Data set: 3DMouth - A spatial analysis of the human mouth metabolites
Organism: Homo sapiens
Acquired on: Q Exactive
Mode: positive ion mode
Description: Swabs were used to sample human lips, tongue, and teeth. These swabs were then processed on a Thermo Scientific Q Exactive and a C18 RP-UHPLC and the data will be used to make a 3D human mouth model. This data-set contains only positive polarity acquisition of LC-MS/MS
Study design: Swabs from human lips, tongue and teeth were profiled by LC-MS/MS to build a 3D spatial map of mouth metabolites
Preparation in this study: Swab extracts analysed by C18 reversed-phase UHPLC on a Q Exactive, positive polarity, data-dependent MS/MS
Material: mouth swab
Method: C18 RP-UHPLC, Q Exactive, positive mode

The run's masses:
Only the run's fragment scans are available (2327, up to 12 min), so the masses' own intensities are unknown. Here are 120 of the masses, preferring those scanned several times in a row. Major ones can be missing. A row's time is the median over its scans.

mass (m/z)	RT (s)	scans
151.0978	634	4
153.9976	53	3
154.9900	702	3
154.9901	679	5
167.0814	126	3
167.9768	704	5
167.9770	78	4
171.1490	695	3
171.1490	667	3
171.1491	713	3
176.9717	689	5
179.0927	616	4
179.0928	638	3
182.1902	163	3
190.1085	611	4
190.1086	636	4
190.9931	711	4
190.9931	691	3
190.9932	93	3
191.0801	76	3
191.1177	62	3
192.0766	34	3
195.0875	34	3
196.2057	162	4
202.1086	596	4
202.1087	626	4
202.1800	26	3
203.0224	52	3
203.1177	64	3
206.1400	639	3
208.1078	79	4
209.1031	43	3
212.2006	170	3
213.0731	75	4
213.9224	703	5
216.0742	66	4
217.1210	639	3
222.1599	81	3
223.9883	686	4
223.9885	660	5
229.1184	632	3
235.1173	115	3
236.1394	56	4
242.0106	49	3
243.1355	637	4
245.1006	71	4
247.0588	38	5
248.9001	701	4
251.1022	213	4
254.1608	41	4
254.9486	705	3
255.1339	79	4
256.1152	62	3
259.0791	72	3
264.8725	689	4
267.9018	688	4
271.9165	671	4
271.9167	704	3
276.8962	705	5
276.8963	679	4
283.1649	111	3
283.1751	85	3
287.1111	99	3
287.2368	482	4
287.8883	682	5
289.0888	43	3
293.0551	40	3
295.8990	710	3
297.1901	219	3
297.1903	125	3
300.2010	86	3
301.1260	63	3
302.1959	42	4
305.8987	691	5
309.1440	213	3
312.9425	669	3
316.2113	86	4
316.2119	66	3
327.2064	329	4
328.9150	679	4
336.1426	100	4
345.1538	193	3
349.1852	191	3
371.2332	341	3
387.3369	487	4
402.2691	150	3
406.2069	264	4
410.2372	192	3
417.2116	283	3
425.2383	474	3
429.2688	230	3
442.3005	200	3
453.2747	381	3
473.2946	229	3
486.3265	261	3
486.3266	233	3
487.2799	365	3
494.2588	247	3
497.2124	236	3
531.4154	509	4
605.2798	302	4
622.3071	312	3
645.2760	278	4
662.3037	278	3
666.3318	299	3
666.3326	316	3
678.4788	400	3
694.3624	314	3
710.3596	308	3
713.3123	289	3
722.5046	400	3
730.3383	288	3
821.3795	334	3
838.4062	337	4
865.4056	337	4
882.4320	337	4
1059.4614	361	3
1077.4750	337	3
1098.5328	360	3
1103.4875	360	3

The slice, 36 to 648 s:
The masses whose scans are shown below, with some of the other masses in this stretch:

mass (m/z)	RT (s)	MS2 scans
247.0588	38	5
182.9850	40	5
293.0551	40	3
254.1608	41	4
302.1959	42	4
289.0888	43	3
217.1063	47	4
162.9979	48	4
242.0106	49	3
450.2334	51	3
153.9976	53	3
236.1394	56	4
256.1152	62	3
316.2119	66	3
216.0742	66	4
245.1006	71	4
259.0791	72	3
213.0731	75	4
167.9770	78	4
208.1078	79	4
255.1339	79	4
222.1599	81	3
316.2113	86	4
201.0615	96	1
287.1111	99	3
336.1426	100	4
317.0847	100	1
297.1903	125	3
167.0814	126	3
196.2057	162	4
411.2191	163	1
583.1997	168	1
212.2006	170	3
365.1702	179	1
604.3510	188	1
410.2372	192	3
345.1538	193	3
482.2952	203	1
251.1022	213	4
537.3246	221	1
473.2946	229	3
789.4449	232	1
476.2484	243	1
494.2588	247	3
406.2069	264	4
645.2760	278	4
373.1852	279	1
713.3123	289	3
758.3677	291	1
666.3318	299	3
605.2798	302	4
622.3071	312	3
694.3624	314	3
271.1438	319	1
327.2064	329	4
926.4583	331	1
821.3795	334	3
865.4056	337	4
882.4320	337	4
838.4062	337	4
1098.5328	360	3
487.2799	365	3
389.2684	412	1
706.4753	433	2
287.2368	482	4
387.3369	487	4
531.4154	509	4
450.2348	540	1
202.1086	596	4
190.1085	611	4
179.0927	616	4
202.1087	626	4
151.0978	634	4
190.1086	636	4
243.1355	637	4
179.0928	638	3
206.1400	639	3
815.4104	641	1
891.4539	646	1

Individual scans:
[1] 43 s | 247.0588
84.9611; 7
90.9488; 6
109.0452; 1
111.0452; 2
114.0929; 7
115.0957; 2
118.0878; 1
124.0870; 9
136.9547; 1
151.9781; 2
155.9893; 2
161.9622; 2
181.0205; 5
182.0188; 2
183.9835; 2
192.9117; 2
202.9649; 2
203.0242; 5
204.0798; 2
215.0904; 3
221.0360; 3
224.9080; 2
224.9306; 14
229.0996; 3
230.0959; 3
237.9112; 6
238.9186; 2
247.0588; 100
The ion is C9H12KN4O2+. This ion alone may not settle the call.

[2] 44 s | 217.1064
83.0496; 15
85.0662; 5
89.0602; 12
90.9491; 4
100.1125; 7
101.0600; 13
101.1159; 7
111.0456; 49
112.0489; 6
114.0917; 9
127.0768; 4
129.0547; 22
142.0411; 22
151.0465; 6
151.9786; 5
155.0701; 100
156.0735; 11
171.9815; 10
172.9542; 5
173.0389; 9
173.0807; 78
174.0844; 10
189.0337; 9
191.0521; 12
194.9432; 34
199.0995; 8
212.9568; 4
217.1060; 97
Low-mass fragments fit 129.0547 C6H9O3+, 114.0917 C6H12NO+, 101.0600 C5H9O2+, 89.0602 C4H9O2+, 83.0496 C5H7O+.

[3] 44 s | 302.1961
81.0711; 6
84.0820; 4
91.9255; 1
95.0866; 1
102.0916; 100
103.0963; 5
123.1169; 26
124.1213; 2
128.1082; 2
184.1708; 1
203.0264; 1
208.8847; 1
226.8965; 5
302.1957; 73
Tentatively CC1(C)CC(OC(=O)CCC(=O)O)CC(C)(C)N1CCO (C15H27NO5, [M+H]+). (p = 0.66).
Candidates for C15H27NO5 [M+H]+, with the chance of each: CC1(C)CC(OC(=O)CCC(=O)O)CC(C)(C)N1CCO: 66%; CC1(C)CC(O)CC(C)(C)N1CCOC(=O)CCC(=O)O: 5%; CCON1C(C)(C)CC(OC(=O)CCC(=O)O)CC1(C)C: 4%; CC(O)N1C(C)(C)CC(OC(=O)CCC(=O)O)CC1(C)C: 3%; none of these: 22%
Peak formulas, by exact mass: 102.0916: C5H12NO+; 123.1169: C9H15+ (C6H13NO5 lost); 302.1957: C15H28NO5+ (precursor)

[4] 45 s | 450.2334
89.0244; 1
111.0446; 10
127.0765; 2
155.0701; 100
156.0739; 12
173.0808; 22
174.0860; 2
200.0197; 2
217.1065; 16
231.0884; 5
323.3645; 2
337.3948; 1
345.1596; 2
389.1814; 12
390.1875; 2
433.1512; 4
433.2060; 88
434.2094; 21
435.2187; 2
[M+NH4]+ of C20H32O10, probably 1,4,7,14,17,20-hexaoxacyclohexacosane-8,13,21,26-tetrone, O=C1CCCCC(=O)OCCOCCOC(=O)CCCCC(=O)OCCOCCO1.

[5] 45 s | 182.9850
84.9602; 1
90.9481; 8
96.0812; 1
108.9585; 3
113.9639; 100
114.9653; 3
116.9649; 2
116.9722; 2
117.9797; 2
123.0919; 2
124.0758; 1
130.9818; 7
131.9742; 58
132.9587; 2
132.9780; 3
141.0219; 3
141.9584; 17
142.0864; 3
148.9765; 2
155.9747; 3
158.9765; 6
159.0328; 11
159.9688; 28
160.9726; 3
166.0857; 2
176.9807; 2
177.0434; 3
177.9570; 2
Reads as inorganic or metal-containing ion. (p = 0.80)

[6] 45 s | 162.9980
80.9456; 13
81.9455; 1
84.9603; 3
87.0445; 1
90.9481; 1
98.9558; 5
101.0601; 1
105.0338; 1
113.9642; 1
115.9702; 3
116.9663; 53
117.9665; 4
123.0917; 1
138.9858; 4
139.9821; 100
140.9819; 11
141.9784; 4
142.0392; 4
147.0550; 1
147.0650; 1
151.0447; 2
Reads as inorganic or metal-containing ion. (p = 0.80)

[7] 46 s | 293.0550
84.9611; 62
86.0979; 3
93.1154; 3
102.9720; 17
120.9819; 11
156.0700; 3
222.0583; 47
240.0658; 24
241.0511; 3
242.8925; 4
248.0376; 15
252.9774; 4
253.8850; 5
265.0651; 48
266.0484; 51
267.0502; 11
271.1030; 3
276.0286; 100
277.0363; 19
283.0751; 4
Probably not a sample metabolite as such: iron adduct ion, FeC10H18N2O3Na+. (p = 0.80)

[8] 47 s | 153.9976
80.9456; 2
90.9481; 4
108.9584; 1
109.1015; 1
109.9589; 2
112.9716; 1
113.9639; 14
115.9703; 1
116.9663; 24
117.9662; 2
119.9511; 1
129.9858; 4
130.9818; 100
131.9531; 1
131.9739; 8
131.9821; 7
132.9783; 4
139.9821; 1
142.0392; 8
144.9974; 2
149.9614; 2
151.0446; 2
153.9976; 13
Reads as inorganic or metal-containing ion. (p = 0.80)

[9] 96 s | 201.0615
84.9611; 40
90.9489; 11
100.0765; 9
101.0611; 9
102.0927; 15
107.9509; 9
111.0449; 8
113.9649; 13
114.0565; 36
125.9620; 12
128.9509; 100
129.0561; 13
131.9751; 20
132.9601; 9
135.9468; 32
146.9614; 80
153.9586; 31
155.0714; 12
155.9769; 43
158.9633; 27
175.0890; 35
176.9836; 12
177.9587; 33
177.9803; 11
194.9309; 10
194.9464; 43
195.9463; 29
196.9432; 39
Unassigned.

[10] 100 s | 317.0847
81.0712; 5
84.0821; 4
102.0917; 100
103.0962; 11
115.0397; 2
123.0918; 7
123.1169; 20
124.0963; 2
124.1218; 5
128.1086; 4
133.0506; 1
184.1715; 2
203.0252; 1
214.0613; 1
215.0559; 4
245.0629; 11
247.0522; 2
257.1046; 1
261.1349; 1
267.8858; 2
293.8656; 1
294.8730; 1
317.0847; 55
Low-mass fragments fit 123.0918 C7H11N2+, 102.0917 C5H12NO+.

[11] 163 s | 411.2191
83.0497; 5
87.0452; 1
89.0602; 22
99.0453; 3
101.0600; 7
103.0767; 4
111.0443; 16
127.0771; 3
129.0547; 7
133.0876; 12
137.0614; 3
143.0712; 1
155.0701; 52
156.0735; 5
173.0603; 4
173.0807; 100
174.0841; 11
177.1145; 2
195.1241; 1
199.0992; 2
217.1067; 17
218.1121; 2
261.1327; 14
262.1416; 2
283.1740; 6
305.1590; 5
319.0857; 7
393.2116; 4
Ranked ion formulas (unconfirmed): C22H35O5S+, score 0.74. Top candidate: [M+H]+ of C22H34O5S. If C22H35O5S+: assigned product ions: 393.2116 C22H33O4S+, 283.1740 C16H27O2S+, 217.1067 C10H17O5+, 173.0807 C8H13O4+, 129.0547 C6H9O3+, 111.0443 C6H7O2+, 101.0600 C5H9O2+, 83.0497 C5H7O+.

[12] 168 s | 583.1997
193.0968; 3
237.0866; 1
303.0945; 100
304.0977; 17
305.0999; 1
C30H25F2N8O3+ fits the precursor's mass; [M+H]+ of C30H24F2N8O3. Structure not assigned.

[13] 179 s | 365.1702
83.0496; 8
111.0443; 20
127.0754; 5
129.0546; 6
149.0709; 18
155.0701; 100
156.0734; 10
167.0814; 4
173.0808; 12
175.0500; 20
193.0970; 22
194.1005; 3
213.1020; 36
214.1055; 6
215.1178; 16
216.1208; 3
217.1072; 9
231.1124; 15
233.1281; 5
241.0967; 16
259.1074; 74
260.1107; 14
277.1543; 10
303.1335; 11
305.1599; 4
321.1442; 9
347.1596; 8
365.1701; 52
The ion is C18H25N2O6+. (p = 0.95).
Peak formulas, by exact mass: 83.0496: C5H7O+; 111.0443: C6H7O2+; 127.0754: C7H11O2+; 129.0546: C6H9O3+; 149.0709: C8H9N2O+; 173.0808: C8H13O4+ (C10H12N2O2 lost); 175.0500: C9H7N2O2+ (C9H18O4 lost); 193.0970: C10H13N2O2+ (C8H12O4 lost); 213.1020: C13H13N2O+ (C5H12O5 lost); 215.1178: C13H15N2O+ (C5H10O5 lost); 217.1072: C10H17O5+ (C8H8N2O lost); 231.1124: C13H15N2O2+ (C5H10O4 lost); 233.1281: C13H17N2O2+ (C5H8O4 lost); 259.1074: C14H15N2O3+ (C4H10O3 lost); 277.1543: C15H21N2O3+ (C3H4O3 lost); 321.1442: C16H21N2O5+ (C2H4O lost); 365.1701: C18H25N2O6+ (precursor)

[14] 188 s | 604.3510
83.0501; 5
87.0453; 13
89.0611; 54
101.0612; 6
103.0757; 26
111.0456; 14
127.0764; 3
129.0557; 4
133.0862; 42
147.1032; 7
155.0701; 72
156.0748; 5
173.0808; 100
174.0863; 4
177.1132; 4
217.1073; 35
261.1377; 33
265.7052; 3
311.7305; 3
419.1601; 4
[M+NH4]+ of C26H50O14; a weak lead is O=C(O)CCCCC(=O)OCCOCCOCCOCCOCCOCCOCCOCCOCCOCCO or something close to it. (p = 0.51).
Candidates for C26H50O14 [M+NH4]+, with the chance of each: O=C(O)CCCCC(=O)OCCOCCOCCOCCOCCOCCOCCOCCOCCOCCO: 43%; none of these: 57%
Peak formulas, by exact mass: 83.0501: C5H7O+; 87.0453: C4H7O2+; 103.0757: C5H11O2+; 173.0808: C8H13O4+; 217.1073: C10H17O5+

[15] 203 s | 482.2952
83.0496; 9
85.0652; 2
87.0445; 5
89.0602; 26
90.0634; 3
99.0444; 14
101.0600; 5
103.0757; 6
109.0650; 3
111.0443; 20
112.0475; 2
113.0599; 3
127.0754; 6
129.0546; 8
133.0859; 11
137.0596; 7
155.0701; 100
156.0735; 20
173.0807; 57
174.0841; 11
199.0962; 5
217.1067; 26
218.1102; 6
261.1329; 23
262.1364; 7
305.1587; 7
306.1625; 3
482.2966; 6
The ion is C22H44NO10+. (p = 0.94).
Peak formulas, by exact mass: 83.0496: C5H7O+; 87.0445: C4H7O2+; 89.0602: C4H9O2+; 99.0444: C5H7O2+; 101.0600: C5H9O2+; 103.0757: C5H11O2+; 111.0443: C6H7O2+; 127.0754: C7H11O2+; 129.0546: C6H9O3+; 137.0596: C8H9O2+; 173.0807: C8H13O4+; 199.0962: C10H15O4+; 217.1067: C10H17O5+; 261.1329: C12H21O6+; 482.2966: C22H44NO10+ (precursor)

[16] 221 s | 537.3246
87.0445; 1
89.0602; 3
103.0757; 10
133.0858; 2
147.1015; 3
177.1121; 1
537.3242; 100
C24H50NaO11+; most likely C24H50O11 as [M+Na]+. No structure assigned. (p = 0.93). Likely class: Organooxygen compounds. This ion alone may not settle the call.
Peak formulas, by exact mass: 87.0445: C4H7O2+; 89.0602: C4H9O2+; 103.0757: C5H11O2+; 147.1015: C7H15O3+; 177.1121: C8H17O4+; 537.3242: C24H50NaO11+ (precursor)

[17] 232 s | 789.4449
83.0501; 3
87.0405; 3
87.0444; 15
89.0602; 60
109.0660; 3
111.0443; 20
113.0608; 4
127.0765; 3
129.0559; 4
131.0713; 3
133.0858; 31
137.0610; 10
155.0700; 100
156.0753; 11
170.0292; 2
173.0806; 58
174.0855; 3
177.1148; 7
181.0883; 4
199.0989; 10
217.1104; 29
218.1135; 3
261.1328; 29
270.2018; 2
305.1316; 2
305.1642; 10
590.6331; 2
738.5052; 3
Low-mass fragments fit 111.0443 C6H7O2+, 89.0602 C4H9O2+, 87.0444 C4H7O2+. Possible markers: 89.0602 (polyethylene glycol unit).

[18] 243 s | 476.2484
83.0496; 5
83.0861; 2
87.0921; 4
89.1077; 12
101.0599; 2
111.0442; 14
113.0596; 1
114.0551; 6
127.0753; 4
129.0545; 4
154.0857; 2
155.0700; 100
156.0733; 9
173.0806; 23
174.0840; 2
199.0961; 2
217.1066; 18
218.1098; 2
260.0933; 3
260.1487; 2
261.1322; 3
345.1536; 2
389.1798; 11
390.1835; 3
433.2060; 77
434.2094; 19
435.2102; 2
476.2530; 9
The ion is C22H38NO10+. This ion alone may not settle the call. (p = 0.94).
Peak formulas, by exact mass: 83.0496: C5H7O+; 111.0442: C6H7O2+; 114.0551: C5H8NO2+; 173.0806: C8H13O4+; 217.1066: C10H17O5+; 476.2530: C22H38NO10+ (precursor)

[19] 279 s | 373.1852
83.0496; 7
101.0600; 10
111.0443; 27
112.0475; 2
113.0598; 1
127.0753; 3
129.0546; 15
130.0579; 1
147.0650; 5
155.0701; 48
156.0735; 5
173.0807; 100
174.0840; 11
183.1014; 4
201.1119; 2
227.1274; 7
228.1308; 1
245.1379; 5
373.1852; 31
The ion is C18H29O8+. (p = 0.92).
Peak formulas, by exact mass: 83.0496: C5H7O+; 101.0600: C5H9O2+; 111.0443: C6H7O2+; 129.0546: C6H9O3+; 147.0650: C6H11O4+; 173.0807: C8H13O4+; 183.1014: C10H15O3+ (C8H14O5 lost); 227.1274: C12H19O4+ (C6H10O4 lost); 373.1852: C18H29O8+ (precursor)

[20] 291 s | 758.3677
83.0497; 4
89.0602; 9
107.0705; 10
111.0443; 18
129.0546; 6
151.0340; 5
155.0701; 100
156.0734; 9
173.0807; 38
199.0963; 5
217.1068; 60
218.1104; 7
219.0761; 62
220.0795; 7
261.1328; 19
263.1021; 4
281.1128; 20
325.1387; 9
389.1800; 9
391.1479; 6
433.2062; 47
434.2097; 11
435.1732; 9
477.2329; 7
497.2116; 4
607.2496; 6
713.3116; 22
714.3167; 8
Ion C40H49FN7O7+; neutral C40H48FN7O7, RDBE 20; structure open.
Peak formulas, by exact mass: 83.0497: C5H7O+; 107.0705: C4H11O3+; 111.0443: C6H7O2+; 129.0546: C6H9O3+; 219.0761: C11H11N2O3+; 389.1800: C14H25N6O7+; 391.1479: C31H19+; 713.3116: C38H42FN6O7+ (C2H7N lost)

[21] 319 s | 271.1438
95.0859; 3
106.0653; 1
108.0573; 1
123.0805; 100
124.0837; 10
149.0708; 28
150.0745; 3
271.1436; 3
Best ion formula, uncertain: C16H19N2O2+. (p = 0.80).
Peak formulas, by exact mass: 123.0805: C8H11O+ (C8H8N2O lost); 149.0708: C8H9N2O+ (C8H10O lost); 271.1436: C16H19N2O2+ (precursor)

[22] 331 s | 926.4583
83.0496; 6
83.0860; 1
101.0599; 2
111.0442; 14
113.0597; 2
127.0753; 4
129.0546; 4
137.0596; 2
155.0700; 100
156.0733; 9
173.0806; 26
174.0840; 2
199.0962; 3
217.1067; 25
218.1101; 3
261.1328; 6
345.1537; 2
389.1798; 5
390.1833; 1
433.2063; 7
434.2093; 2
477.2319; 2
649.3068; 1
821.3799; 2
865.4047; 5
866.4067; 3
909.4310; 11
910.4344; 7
Low-mass fragments fit 111.0442 C6H7O2+, 83.0496 C5H7O+.

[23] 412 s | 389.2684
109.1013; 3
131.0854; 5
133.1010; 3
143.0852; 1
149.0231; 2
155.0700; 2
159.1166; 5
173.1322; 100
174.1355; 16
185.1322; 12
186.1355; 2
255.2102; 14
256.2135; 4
C24H37O4+; most likely C24H36O4 as [M+H]+. No structure assigned. (p = 0.99). Likely class: Prenol lipids.
Candidates for C24H36O4 [M+H]+, with the chance of each: CC(C)c1ccc2c(c1)CCC1C(C)(C(=O)OCCOCCO)CCCC21C: 48%; CC(C)c1ccc2c(c1)CCC1CC(C)(C(=O)OCCOCCO)CCC21C: 10%; none of these: 42%
Peak formulas, by exact mass: 131.0854: C10H11+; 159.1166: C12H15+; 173.1322: C13H17+; 185.1322: C14H17+

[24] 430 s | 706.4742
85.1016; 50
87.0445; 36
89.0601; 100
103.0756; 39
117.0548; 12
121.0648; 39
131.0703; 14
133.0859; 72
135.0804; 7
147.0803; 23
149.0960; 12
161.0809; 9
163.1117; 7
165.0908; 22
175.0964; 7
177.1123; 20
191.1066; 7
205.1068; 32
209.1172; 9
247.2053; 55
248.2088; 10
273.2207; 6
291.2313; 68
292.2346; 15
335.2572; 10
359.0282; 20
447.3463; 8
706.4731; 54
C36H68NO12+; most likely C36H64O12 as [M+NH4]+. No structure assigned. (p = 0.91).
Candidates for C36H64O12 [M+NH4]+, with the chance of each: CCCCCCCCCc1ccc(OCCOCCOCCOCCOCCOCCOCCOCCOCCOCCC(=O)O)cc1: 25%; CCCCCCCCCc1ccc(OCCOCCOCCOCCOCCOCCOCCOCCOCCOCC(=O)OC)cc1: 4%; none of these: 71%
Peak formulas, by exact mass: 85.1016: C6H13+; 87.0445: C4H7O2+; 89.0601: C4H9O2+; 103.0756: C5H11O2+; 117.0548: C5H9O3+; 121.0648: C8H9O+; 131.0703: C6H11O3+; 135.0804: C9H11O+; 147.0803: C10H11O+; 149.0960: C10H13O+; 161.0809: C7H13O4+; 163.1117: C11H15O+; 165.0908: C10H13O2+; 175.0964: C8H15O4+; 177.1123: C8H17O4+; 191.1066: C12H15O2+; 205.1068: C9H17O5+; 209.1172: C12H17O3+; 247.2053: C17H27O+; 706.4731: C36H68NO12+ (precursor)

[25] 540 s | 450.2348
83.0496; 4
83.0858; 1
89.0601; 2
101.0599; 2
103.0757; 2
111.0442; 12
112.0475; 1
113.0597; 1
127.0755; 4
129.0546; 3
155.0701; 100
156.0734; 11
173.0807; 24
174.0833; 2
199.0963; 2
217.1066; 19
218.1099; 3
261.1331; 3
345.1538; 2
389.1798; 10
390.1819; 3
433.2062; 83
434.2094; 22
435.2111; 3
[M+NH4]+ of C20H32O10, probably 1,4,7,14,17,20-hexaoxacyclohexacosane-8,13,21,26-tetrone, O=C1CCCCC(=O)OCCOCCOC(=O)CCCCC(=O)OCCOCCO1. (p = 0.74). Likely class: Carboxylic acids and derivatives.
Candidates for C20H32O10 [M+NH4]+, with the chance of each: 1,4,7,14,17,20-hexaoxacyclohexacosane-8,13,21,26-tetrone, O=C1CCCCC(=O)OCCOCCOC(=O)CCCCC(=O)OCCOCCO1: 74%; none of these: 26%
Peak formulas, by exact mass: 83.0496: C5H7O+; 111.0442: C6H7O2+; 173.0807: C8H13O4+; 217.1066: C10H17O5+

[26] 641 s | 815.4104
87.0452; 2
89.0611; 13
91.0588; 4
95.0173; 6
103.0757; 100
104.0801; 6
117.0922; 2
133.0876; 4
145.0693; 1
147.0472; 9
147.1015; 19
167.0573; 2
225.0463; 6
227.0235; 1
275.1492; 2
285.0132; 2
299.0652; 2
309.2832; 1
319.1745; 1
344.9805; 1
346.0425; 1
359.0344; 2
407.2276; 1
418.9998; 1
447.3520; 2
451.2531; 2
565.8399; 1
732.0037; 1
Low-mass fragments fit 147.1015 C7H15O3+, 103.0757 C5H11O2+.

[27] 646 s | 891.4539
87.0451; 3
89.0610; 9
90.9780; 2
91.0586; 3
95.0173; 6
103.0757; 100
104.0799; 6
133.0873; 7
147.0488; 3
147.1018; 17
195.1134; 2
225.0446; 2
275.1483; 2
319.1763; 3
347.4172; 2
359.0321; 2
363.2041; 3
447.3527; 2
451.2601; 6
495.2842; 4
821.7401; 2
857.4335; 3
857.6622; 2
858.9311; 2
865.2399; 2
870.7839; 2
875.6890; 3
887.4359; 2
Low-mass fragments fit 147.1018 C7H15O3+, 103.0757 C5H11O2+.

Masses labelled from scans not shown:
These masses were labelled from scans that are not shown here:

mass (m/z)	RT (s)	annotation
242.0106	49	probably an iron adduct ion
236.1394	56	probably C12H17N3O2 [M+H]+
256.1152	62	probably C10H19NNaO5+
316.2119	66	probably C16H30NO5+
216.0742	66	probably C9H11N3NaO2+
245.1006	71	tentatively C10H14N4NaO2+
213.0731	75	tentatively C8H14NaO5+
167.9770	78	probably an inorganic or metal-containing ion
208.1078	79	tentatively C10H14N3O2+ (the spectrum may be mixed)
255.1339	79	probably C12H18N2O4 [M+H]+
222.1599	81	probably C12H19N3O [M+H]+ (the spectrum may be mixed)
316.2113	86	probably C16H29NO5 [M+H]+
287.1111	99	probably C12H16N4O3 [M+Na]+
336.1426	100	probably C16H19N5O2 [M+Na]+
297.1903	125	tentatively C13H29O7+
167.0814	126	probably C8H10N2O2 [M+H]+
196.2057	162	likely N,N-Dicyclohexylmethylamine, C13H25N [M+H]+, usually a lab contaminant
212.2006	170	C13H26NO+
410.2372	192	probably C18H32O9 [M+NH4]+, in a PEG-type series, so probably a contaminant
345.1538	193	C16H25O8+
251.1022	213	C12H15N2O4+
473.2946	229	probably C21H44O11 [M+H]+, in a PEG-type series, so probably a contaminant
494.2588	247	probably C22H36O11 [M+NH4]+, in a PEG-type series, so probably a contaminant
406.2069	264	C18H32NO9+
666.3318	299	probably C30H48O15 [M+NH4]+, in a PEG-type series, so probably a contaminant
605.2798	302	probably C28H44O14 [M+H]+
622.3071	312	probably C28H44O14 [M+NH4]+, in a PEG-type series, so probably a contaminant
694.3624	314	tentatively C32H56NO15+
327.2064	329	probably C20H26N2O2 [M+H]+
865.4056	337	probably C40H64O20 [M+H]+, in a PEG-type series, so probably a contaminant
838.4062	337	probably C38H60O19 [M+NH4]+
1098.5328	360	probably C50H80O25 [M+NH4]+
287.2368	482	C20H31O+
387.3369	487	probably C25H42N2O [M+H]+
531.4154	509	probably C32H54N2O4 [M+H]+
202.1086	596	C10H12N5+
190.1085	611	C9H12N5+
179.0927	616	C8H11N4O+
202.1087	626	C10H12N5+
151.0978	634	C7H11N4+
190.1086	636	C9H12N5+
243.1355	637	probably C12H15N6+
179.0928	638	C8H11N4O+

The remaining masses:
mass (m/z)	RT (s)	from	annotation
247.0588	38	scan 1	probably C9H12KN4O2+
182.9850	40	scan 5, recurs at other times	probably an inorganic or metal-containing ion (perhaps background, or a peak's tail)
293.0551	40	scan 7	probably an iron adduct ion
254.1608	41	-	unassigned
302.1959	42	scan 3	tentatively CC1(C)CC(OC(=O)CCC(=O)O)CC(C)(C)N1CCO, C15H27NO5 [M+H]+, usually a lab contaminant
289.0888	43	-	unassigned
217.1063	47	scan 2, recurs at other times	unassigned (perhaps background, or a peak's tail)
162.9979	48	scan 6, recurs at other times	probably an inorganic or metal-containing ion (perhaps background, or a peak's tail)
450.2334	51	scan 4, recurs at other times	likely 1,4,7,14,17,20-hexaoxacyclohexacosane-8,13,21,26-tetrone, C20H32O10 [M+NH4]+, usually a lab contaminant (perhaps background, or a peak's tail)
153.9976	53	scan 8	probably an inorganic or metal-containing ion
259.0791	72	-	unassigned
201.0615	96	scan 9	unassigned
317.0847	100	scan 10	unassigned
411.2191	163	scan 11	unassigned
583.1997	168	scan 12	probably C30H24F2N8O3 [M+H]+
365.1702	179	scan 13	C18H25N2O6+
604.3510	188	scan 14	tentatively O=C(O)CCCCC(=O)OCCOCCOCCOCCOCCOCCOCCOCCOCCOCCO or an isomer, C26H50O14 [M+NH4]+, usually a lab contaminant
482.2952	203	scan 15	C22H44NO10+, in a PEG-type series, so probably a contaminant
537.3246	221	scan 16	probably C24H50O11 [M+Na]+
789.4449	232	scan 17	unassigned
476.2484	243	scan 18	probably C22H38NO10+
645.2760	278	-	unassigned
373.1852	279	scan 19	C18H29O8+
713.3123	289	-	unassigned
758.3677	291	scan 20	C40H49FN7O7+
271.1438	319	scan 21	tentatively C16H19N2O2+
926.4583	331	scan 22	unassigned
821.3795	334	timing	probably [M+H]+ of the molecule that gives 838.4062 (C38H60O19)
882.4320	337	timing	probably [M+NH4]+ of the molecule that gives 865.4056 (C40H64O20), in a PEG-type series, so probably a contaminant
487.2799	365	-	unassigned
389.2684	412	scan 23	probably C24H36O4 [M+H]+
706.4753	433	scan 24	probably C36H64O12 [M+NH4]+, in a PEG-type series, so probably a contaminant
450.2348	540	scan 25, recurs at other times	likely 1,4,7,14,17,20-hexaoxacyclohexacosane-8,13,21,26-tetrone, C20H32O10 [M+NH4]+, usually a lab contaminant (perhaps background, or a peak's tail)
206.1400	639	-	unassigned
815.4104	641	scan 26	unassigned
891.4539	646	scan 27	unassigned

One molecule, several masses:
- At 337 s, 2 masses probably come from one molecule, C40H64O20, in a PEG-type series, so probably a contaminant: 865.4056 [M+H]+ and 882.4320 [M+NH4]+.
- At 337 s, 2 masses probably come from one molecule, C38H60O19: 838.4062 [M+NH4]+ and 821.3795 [M+H]+.